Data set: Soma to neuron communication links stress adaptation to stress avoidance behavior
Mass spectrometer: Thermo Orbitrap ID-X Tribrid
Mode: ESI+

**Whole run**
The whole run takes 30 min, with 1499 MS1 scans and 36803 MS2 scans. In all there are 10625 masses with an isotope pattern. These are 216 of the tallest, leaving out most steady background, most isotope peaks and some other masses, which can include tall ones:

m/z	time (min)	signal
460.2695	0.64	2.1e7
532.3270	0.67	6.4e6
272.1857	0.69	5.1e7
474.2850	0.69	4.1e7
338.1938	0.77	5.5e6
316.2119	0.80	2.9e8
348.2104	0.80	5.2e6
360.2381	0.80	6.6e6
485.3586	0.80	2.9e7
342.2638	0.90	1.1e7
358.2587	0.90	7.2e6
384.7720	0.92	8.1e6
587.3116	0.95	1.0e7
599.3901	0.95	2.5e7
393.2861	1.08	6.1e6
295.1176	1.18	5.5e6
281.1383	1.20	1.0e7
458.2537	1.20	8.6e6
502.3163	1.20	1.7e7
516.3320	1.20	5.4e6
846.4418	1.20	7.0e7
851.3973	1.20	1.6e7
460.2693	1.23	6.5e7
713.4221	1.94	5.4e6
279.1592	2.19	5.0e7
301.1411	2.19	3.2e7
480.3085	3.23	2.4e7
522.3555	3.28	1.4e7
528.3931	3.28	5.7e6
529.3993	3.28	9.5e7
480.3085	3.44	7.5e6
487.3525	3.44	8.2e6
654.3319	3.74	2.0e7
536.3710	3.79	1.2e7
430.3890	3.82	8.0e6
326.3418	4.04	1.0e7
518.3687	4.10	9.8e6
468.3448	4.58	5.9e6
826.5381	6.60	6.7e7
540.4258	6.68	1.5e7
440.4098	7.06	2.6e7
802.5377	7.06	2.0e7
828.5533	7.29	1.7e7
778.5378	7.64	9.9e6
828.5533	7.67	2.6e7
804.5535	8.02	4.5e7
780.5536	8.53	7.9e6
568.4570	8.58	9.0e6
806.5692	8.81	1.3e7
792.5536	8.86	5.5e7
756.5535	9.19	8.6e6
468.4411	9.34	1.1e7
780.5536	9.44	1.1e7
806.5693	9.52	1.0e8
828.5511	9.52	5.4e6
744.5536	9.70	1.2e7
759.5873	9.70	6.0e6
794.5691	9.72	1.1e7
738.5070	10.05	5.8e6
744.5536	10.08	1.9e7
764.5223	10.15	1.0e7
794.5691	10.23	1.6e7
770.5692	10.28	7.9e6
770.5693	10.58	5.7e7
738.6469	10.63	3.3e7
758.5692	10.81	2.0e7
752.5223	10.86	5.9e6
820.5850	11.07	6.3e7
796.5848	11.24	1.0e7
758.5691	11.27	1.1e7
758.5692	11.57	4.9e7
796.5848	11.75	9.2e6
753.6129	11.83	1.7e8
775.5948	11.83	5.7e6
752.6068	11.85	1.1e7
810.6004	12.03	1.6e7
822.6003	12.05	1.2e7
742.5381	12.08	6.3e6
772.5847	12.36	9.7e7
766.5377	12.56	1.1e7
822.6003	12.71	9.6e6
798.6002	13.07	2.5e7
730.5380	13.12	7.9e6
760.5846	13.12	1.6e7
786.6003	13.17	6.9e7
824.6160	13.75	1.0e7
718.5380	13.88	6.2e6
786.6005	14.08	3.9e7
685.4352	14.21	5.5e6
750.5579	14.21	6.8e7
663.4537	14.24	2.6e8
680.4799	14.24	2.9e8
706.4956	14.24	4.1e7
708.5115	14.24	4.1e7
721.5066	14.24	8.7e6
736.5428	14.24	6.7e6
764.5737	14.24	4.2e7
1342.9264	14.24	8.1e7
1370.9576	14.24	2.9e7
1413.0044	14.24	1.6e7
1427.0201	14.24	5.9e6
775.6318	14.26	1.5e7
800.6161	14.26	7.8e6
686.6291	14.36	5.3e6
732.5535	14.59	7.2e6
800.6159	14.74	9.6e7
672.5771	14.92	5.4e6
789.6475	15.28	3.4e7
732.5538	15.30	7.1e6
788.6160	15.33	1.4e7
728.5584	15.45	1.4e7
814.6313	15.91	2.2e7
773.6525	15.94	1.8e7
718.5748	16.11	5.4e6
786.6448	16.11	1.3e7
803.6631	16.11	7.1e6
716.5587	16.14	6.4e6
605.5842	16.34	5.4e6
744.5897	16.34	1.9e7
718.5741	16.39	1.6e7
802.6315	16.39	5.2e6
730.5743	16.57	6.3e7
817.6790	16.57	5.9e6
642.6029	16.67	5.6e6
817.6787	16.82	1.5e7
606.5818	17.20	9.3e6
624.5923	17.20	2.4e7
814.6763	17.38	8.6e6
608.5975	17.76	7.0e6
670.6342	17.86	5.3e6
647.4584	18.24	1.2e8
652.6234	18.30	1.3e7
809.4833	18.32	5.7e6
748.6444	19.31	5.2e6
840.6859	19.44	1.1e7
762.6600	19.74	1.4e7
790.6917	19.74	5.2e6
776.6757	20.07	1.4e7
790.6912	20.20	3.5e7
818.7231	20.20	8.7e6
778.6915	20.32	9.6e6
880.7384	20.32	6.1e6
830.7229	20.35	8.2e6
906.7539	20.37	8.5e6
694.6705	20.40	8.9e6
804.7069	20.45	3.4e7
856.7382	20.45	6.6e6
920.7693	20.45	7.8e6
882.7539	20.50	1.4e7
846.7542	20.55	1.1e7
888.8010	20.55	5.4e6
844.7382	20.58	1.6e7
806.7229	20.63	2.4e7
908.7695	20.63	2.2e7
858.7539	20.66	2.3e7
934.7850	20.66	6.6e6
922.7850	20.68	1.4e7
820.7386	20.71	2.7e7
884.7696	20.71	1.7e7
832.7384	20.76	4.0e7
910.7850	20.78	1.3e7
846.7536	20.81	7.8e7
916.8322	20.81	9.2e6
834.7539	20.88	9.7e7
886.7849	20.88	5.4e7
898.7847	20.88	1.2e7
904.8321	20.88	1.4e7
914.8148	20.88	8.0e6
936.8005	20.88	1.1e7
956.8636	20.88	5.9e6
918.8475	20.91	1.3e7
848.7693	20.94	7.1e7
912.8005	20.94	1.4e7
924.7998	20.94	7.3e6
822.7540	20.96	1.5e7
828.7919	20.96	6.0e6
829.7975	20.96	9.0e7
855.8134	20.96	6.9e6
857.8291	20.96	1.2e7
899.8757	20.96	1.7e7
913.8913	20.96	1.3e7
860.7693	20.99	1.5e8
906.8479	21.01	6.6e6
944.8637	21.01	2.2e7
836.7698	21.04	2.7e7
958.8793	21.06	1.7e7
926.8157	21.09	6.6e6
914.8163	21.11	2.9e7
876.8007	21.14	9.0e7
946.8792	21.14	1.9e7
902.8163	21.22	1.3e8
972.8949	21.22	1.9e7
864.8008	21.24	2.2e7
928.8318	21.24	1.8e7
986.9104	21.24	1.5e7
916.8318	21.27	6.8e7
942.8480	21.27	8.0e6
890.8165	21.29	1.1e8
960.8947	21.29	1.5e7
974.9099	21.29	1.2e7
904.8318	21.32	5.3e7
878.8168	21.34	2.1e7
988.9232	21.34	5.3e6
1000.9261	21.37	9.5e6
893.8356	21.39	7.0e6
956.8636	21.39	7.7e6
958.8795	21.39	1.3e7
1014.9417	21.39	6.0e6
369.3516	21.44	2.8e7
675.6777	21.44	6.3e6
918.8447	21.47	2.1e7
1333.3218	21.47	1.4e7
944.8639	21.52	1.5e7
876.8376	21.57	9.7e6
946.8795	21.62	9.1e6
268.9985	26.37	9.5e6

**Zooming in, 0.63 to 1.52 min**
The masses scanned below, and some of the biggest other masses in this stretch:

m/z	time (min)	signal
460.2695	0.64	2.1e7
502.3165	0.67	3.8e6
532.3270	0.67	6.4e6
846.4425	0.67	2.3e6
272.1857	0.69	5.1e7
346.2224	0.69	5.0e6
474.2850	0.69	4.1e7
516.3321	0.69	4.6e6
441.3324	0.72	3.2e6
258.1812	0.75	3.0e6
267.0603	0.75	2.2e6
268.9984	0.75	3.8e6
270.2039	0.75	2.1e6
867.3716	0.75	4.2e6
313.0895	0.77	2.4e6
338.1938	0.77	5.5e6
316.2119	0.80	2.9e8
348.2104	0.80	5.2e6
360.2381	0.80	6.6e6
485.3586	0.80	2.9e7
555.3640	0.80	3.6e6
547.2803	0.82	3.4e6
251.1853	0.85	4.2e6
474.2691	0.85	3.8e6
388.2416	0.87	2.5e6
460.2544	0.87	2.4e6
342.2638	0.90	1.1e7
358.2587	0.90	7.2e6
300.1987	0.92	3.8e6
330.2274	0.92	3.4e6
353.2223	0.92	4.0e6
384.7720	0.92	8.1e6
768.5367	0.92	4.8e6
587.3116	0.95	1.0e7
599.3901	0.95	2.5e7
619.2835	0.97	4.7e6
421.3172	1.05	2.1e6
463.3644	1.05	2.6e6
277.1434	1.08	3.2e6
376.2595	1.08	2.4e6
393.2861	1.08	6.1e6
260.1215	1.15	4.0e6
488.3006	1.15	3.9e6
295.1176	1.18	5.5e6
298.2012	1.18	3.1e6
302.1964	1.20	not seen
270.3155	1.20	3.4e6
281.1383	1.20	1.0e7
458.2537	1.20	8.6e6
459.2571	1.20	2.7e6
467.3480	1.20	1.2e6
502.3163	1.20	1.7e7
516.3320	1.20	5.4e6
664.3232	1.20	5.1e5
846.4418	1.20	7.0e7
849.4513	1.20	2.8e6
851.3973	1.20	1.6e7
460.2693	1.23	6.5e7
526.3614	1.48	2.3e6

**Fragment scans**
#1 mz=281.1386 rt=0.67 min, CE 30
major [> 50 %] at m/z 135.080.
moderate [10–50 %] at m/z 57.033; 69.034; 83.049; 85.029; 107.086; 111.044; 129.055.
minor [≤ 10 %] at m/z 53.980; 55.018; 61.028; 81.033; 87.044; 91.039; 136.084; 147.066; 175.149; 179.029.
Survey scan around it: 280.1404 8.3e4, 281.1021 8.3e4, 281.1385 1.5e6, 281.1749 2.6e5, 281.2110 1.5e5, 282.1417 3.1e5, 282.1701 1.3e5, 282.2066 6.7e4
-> Ion formula C15H21O5+; adduct and structure open.
Structure candidates for C15H22O6 [M+H-H2O]+, most likely first: Cc1ccc(C2OC(CO)C(O)C(C(O)CO)O2)cc1C: 0.27; Cc1ccc(C2OCC(O)C(C(O)C(O)CO)O2)cc1C: 0.09; Cc1ccc(C2OCC(O)C(C(O)C(O)CO)O2)c(C)c1: 0.07; other: 0.57
Peak formulas, by exact mass: 55.018 C3H3O+; 57.033 C3H5O+; 61.028 C2H5O2+; 69.034 C4H5O+; 81.033 C5H5O+; 83.049 C5H7O+; 85.029 C4H5O2+; 87.044 C4H7O2+; 91.039 C3H7O3+; 107.086 C8H11+; 111.044 C6H7O2+; 129.055 C6H9O3+; 135.080 C9H11O+; 147.066 C6H11O4+

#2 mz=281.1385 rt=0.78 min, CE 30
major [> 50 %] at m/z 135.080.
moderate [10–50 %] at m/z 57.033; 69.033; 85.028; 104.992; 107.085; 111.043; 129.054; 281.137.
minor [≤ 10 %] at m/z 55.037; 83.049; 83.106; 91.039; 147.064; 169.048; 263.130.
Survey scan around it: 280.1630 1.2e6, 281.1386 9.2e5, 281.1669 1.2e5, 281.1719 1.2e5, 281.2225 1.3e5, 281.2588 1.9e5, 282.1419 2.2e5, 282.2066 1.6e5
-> Ion formula C15H21O5+; adduct and structure open.
Structure candidates for C15H22O6 [M+H-H2O]+, most likely first: Cc1ccc(C2OC(CO)C(O)C(C(O)CO)O2)cc1C: 0.27; Cc1ccc(C2OCC(O)C(C(O)C(O)CO)O2)cc1C: 0.09; Cc1ccc(C2OCC(O)C(C(O)C(O)CO)O2)c(C)c1: 0.07; other: 0.57
Peak formulas, by exact mass: 57.033 C3H5O+; 69.033 C4H5O+; 83.049 C5H7O+; 85.028 C4H5O2+; 91.039 C3H7O3+; 107.085 C8H11+; 111.043 C6H7O2+; 129.054 C6H9O3+; 135.080 C9H11O+; 147.064 C6H11O4+; 281.137 precursor

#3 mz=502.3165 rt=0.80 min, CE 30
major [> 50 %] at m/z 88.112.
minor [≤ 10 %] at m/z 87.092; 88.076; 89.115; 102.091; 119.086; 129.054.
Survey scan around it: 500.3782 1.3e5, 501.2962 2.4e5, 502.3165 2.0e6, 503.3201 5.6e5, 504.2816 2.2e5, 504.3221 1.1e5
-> Formula only (level 4): ion C29H44NO6+; adduct uncertain.

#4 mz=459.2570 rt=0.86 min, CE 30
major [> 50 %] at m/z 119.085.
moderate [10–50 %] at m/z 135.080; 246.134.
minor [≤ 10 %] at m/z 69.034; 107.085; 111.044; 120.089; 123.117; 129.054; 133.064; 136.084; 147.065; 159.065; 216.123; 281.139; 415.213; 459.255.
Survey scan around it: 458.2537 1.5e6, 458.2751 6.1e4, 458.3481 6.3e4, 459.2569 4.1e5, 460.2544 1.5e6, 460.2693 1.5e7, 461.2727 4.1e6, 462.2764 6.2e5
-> Small ions: 135.080 C9H11O+, 119.085 C9H11+.

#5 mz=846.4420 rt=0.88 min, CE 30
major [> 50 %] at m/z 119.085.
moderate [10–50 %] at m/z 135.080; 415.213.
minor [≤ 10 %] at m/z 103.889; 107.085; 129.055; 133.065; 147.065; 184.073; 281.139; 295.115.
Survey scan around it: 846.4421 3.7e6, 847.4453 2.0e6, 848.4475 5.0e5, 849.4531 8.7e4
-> Best ion formula, uncertain: C48H64NO12+. Another ion of the same compound would help confirm this.
Peak formulas, by exact mass: 119.085 C9H11+; 129.055 C6H9O3+; 135.080 C9H11O+; 415.213 C27H29NO3+•

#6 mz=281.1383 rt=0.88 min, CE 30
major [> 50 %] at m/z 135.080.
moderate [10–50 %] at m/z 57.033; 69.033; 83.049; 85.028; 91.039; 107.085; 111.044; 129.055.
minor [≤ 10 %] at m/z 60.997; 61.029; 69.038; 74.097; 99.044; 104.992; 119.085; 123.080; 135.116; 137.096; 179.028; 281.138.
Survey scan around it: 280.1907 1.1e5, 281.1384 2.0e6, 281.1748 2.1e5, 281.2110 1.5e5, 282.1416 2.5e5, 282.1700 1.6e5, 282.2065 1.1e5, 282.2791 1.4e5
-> Ion formula C15H21O5+; adduct and structure open.
Structure candidates for C15H22O6 [M+H-H2O]+, most likely first: Cc1ccc(C2OC(CO)C(O)C(C(O)CO)O2)cc1C: 0.27; Cc1ccc(C2OCC(O)C(C(O)C(O)CO)O2)cc1C: 0.09; Cc1ccc(C2OCC(O)C(C(O)C(O)CO)O2)c(C)c1: 0.07; other: 0.57
Peak formulas, by exact mass: 57.033 C3H5O+; 61.029 C2H5O2+; 69.033 C4H5O+; 83.049 C5H7O+; 85.028 C4H5O2+; 91.039 C3H7O3+; 99.044 C5H7O2+; 107.085 C8H11+; 111.044 C6H7O2+; 119.085 C9H11+; 123.080 C8H11O+; 129.055 C6H9O3+; 135.080 C9H11O+; 135.116 C10H15+; 137.096 C9H13O+; 281.138 precursor

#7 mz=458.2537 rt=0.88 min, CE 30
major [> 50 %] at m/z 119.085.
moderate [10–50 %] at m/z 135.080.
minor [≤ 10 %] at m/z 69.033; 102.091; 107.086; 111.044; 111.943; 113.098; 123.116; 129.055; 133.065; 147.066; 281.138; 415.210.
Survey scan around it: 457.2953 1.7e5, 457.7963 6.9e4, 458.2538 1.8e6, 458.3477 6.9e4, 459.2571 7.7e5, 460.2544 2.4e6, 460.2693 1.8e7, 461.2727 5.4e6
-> Tentative formulas, best first: C26H36NO6+ 0.88. Under C26H36NO6+: assigned product ions: 147.066 C6H11O4+, 135.080 C9H11O+, 129.055 C6H9O3+, 119.085 C9H11+.

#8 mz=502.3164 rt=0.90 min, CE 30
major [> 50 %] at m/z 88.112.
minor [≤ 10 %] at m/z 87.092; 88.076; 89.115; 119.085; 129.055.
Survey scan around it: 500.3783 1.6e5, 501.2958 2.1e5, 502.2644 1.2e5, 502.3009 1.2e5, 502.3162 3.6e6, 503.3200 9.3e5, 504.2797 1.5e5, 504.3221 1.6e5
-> The ion is best explained as C29H44NO6+.

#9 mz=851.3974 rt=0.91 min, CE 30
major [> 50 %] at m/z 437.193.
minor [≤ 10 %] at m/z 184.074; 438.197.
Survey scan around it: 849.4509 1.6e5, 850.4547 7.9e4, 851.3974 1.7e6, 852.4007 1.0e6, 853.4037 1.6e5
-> Best ion formula, uncertain: C48H60NaO12+.
Peak formulas, by exact mass: 437.193 C24H30NaO6+

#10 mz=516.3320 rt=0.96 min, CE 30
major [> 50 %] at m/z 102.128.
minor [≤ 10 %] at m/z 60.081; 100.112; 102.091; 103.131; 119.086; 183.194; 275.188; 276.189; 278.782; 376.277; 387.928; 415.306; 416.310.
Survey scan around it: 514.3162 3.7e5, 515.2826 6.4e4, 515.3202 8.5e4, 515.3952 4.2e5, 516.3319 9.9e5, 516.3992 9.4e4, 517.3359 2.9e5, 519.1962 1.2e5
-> Small ions: 102.128 C6H16N+. Tentative formulas, best first: C30H46NO6+ 0.89.

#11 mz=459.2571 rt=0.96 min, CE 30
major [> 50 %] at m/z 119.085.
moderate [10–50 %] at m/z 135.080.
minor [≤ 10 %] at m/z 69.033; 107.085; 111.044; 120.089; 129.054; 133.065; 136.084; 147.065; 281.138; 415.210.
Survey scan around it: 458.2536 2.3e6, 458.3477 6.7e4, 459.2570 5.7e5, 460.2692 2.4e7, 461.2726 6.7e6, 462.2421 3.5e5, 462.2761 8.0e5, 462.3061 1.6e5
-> Small ions: 135.080 C9H11O+, 119.085 C9H11+.

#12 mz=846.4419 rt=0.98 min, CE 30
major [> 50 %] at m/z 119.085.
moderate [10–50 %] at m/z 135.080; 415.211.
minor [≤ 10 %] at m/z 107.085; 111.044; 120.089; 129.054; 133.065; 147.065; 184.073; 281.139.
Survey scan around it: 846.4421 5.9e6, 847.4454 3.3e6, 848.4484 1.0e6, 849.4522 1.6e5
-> Best ion formula, uncertain: C48H64NO12+. Another ion of the same compound would help confirm this.
Peak formulas, by exact mass: 119.085 C9H11+; 135.080 C9H11O+; 147.065 C6H11O4+; 281.139 C15H21O5+; 415.211 C24H31O6+

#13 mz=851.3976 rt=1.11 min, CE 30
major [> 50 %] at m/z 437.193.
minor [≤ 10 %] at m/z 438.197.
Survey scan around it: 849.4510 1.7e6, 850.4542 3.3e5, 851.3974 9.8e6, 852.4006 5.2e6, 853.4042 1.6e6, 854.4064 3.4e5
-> Best ion formula, uncertain: C48H60NaO12+.
Peak formulas, by exact mass: 437.193 C24H30NaO6+

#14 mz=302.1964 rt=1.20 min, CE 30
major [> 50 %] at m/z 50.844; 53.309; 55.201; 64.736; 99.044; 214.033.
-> Ion formula C15H28NO5+; adduct and structure open. A better scan would help confirm this. Much of the strong signal is not assigned to this ion.

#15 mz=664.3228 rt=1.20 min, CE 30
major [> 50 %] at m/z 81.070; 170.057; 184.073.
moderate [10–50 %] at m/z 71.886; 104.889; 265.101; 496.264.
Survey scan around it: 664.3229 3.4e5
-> Small ions: 81.070 C6H9+. Tentative formulas, best first: C36H46N3O9+ 0.12.

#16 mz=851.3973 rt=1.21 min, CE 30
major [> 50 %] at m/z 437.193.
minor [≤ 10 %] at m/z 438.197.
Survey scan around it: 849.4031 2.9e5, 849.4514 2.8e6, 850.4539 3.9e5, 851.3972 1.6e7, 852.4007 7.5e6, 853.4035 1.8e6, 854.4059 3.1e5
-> Best ion formula, uncertain: C48H60NaO12+.
Peak formulas, by exact mass: 437.193 C24H30NaO6+

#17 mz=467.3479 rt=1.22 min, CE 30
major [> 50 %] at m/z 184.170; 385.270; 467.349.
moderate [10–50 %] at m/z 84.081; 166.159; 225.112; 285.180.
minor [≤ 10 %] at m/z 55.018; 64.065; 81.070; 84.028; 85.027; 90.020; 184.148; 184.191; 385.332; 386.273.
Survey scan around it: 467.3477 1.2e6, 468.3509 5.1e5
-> The ion is best explained as C26H47N2O5+.
Peak formulas, by exact mass: 55.018 C3H3O+; 81.070 C6H9+; 84.081 C5H10N+; 166.159 C11H20N+; 184.170 C11H22NO+; 225.112 C12H17O4+; 285.180 C14H25N2O4+; 385.270 C20H37N2O5+ (C6H10 lost); 467.349 precursor

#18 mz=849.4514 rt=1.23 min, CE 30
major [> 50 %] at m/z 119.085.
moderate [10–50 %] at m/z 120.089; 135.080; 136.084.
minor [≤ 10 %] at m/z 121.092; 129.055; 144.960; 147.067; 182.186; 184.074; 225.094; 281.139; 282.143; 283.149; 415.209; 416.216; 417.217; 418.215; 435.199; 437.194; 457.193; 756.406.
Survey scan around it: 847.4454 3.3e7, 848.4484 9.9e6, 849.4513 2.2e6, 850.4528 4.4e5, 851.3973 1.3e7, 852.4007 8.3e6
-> Small ions: 135.080 C9H11O+, 119.085 C9H11+.

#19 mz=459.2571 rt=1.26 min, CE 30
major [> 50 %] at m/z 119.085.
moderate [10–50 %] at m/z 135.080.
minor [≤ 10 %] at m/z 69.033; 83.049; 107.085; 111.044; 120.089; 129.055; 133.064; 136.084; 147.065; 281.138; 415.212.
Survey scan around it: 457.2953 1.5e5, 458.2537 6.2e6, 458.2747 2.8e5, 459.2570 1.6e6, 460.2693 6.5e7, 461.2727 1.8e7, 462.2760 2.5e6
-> Small ions: 135.080 C9H11O+, 119.085 C9H11+.

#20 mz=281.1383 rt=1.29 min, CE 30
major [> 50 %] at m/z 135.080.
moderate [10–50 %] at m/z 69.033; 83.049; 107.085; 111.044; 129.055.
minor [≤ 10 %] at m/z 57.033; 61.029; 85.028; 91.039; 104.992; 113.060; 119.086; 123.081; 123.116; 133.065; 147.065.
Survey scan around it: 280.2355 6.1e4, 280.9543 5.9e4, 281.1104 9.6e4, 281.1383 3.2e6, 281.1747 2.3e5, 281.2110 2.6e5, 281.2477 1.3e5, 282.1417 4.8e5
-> Ion formula C15H21O5+; adduct and structure open.
Structure candidates for C15H22O6 [M+H-H2O]+, most likely first: Cc1ccc(C2OC(CO)C(O)C(C(O)CO)O2)cc1C: 0.27; Cc1ccc(C2OCC(O)C(C(O)C(O)CO)O2)cc1C: 0.09; Cc1ccc(C2OCC(O)C(C(O)C(O)CO)O2)c(C)c1: 0.07; other: 0.57
Peak formulas, by exact mass: 57.033 C3H5O+; 61.029 C2H5O2+; 69.033 C4H5O+; 83.049 C5H7O+; 85.028 C4H5O2+; 91.039 C3H7O3+; 107.085 C8H11+; 111.044 C6H7O2+; 113.060 C6H9O2+; 119.086 C9H11+; 123.081 C8H11O+; 123.116 C9H15+; 129.055 C6H9O3+; 133.065 C9H9O+; 135.080 C9H11O+; 147.065 C6H11O4+

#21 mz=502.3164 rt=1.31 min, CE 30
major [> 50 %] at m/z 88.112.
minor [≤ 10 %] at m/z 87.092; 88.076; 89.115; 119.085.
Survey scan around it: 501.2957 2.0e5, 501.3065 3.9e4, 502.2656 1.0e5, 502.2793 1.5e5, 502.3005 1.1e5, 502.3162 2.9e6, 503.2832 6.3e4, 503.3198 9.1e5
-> The ion is best explained as C29H44NO6+.
Peak formulas, by exact mass: 119.085 C9H11+

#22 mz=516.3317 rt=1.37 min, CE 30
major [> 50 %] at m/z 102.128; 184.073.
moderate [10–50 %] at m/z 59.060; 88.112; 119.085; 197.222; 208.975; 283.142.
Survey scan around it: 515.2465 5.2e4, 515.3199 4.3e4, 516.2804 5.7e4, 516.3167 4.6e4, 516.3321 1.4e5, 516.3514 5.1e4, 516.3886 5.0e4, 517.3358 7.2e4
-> Small ions: 119.085 C9H11+, 102.128 C6H16N+, 88.112 C5H14N+, 59.060 C2H7N2+. The spectrum may be mixed.

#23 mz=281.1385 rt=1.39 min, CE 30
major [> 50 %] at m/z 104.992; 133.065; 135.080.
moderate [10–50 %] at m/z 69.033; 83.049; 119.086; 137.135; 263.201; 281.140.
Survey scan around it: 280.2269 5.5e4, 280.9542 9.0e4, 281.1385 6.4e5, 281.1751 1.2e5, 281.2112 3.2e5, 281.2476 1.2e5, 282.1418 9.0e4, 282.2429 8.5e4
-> Best ion formula, uncertain: C15H21O5+. The spectrum may be mixed.
Structure candidates for C15H20O5 [M+H]+, most likely first: Phaseic acid, CC(C=CC1(O)C2(C)COC1(C)CC(=O)C2)=CC(=O)O: 0.20; other: 0.80
Peak formulas, by exact mass: 69.033 C4H5O+; 83.049 C5H7O+; 119.086 C9H11+; 133.065 C9H9O+; 135.080 C9H11O+; 281.140 precursor

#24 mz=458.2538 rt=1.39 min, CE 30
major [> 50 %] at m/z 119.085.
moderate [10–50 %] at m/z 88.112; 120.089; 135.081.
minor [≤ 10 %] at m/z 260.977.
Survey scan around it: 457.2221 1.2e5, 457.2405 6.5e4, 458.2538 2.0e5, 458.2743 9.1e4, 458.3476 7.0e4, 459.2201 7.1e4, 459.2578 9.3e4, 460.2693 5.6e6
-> Small ions: 135.081 C9H11O+, 119.085 C9H11+, 88.112 C5H14N+. The spectrum may be mixed.

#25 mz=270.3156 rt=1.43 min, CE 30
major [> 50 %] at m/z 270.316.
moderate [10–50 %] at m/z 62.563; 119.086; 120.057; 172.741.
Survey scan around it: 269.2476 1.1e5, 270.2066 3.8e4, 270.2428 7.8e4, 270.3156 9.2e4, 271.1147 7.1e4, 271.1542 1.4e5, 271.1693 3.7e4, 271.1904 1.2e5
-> Best ion formula, uncertain: C18H40N+. A better scan would help confirm this. The spectrum may be mixed.

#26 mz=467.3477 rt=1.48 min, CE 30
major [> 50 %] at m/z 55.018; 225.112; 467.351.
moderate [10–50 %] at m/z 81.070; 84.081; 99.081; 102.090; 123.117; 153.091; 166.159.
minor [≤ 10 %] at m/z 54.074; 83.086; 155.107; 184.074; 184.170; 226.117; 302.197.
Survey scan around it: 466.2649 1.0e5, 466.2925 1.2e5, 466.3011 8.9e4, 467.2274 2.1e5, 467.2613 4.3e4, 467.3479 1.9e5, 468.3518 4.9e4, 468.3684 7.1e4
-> Tentative formulas, best first: C26H47N2O5+ 0.94. Under C26H47N2O5+: fragment formulas: 225.112 C12H17O4+, 184.170 C11H22NO+, 166.159 C11H20N+, 155.107 C9H15O2+, 153.091 C9H13O2+, 123.117 C9H15+, 102.090 C5H12NO+, 99.081 C6H11O+, 84.081 C5H10N+, 83.086 C6H11+, 81.070 C6H9+, 55.018 C3H3O+. The spectrum may be mixed.

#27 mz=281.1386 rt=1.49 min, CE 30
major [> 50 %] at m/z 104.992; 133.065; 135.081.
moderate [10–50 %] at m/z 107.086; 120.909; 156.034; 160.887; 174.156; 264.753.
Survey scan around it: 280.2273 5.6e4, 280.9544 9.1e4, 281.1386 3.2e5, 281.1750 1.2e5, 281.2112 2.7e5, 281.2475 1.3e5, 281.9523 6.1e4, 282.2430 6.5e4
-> Ion formula C15H21O5+; adduct and structure open. A better scan would help confirm this. The spectrum may be mixed.

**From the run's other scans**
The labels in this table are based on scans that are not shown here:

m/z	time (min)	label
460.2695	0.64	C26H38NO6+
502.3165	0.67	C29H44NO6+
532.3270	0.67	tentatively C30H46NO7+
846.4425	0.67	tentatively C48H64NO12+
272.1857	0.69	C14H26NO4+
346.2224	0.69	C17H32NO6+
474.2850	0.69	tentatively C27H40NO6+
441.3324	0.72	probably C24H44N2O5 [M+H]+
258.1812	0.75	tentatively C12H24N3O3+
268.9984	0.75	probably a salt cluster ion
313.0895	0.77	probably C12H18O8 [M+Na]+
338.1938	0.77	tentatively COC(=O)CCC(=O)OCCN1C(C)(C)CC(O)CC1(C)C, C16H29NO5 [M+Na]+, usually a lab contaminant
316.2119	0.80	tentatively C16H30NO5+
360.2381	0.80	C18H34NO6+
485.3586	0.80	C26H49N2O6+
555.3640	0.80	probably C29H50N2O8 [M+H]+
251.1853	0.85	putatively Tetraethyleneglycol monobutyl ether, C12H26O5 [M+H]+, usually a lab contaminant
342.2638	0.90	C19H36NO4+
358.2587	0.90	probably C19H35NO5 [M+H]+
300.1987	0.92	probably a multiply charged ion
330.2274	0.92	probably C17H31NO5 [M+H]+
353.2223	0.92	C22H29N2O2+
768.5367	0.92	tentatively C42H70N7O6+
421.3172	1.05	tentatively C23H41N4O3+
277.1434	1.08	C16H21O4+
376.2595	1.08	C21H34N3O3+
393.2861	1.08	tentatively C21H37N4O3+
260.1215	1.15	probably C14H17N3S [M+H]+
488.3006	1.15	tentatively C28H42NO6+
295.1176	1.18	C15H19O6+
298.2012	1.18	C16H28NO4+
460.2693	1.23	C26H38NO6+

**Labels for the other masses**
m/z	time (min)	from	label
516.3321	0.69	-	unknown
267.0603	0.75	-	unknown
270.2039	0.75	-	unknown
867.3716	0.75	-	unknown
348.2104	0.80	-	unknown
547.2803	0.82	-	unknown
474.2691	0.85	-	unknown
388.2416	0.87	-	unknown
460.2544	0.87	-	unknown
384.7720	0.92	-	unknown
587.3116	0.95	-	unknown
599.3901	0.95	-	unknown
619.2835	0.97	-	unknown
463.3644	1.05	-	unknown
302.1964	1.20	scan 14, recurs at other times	probably C15H28NO5+ (the spectrum may be mixed) (not in the survey scan, so doubtful) (perhaps background, or a peak's tail)
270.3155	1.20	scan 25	tentatively C18H40N+ (the spectrum may be mixed)
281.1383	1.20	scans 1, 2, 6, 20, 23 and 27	C15H21O5+
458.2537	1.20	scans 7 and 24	unknown
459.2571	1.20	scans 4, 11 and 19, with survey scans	probably an isotope peak of 458.2537
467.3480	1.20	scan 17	C26H47N2O5+
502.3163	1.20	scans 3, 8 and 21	C29H44NO6+
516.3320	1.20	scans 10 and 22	unknown
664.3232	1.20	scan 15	unknown
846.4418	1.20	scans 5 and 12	tentatively C48H64NO12+
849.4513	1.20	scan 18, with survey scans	probably an isotope peak of 846.4418
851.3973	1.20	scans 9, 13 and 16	tentatively C48H60NaO12+
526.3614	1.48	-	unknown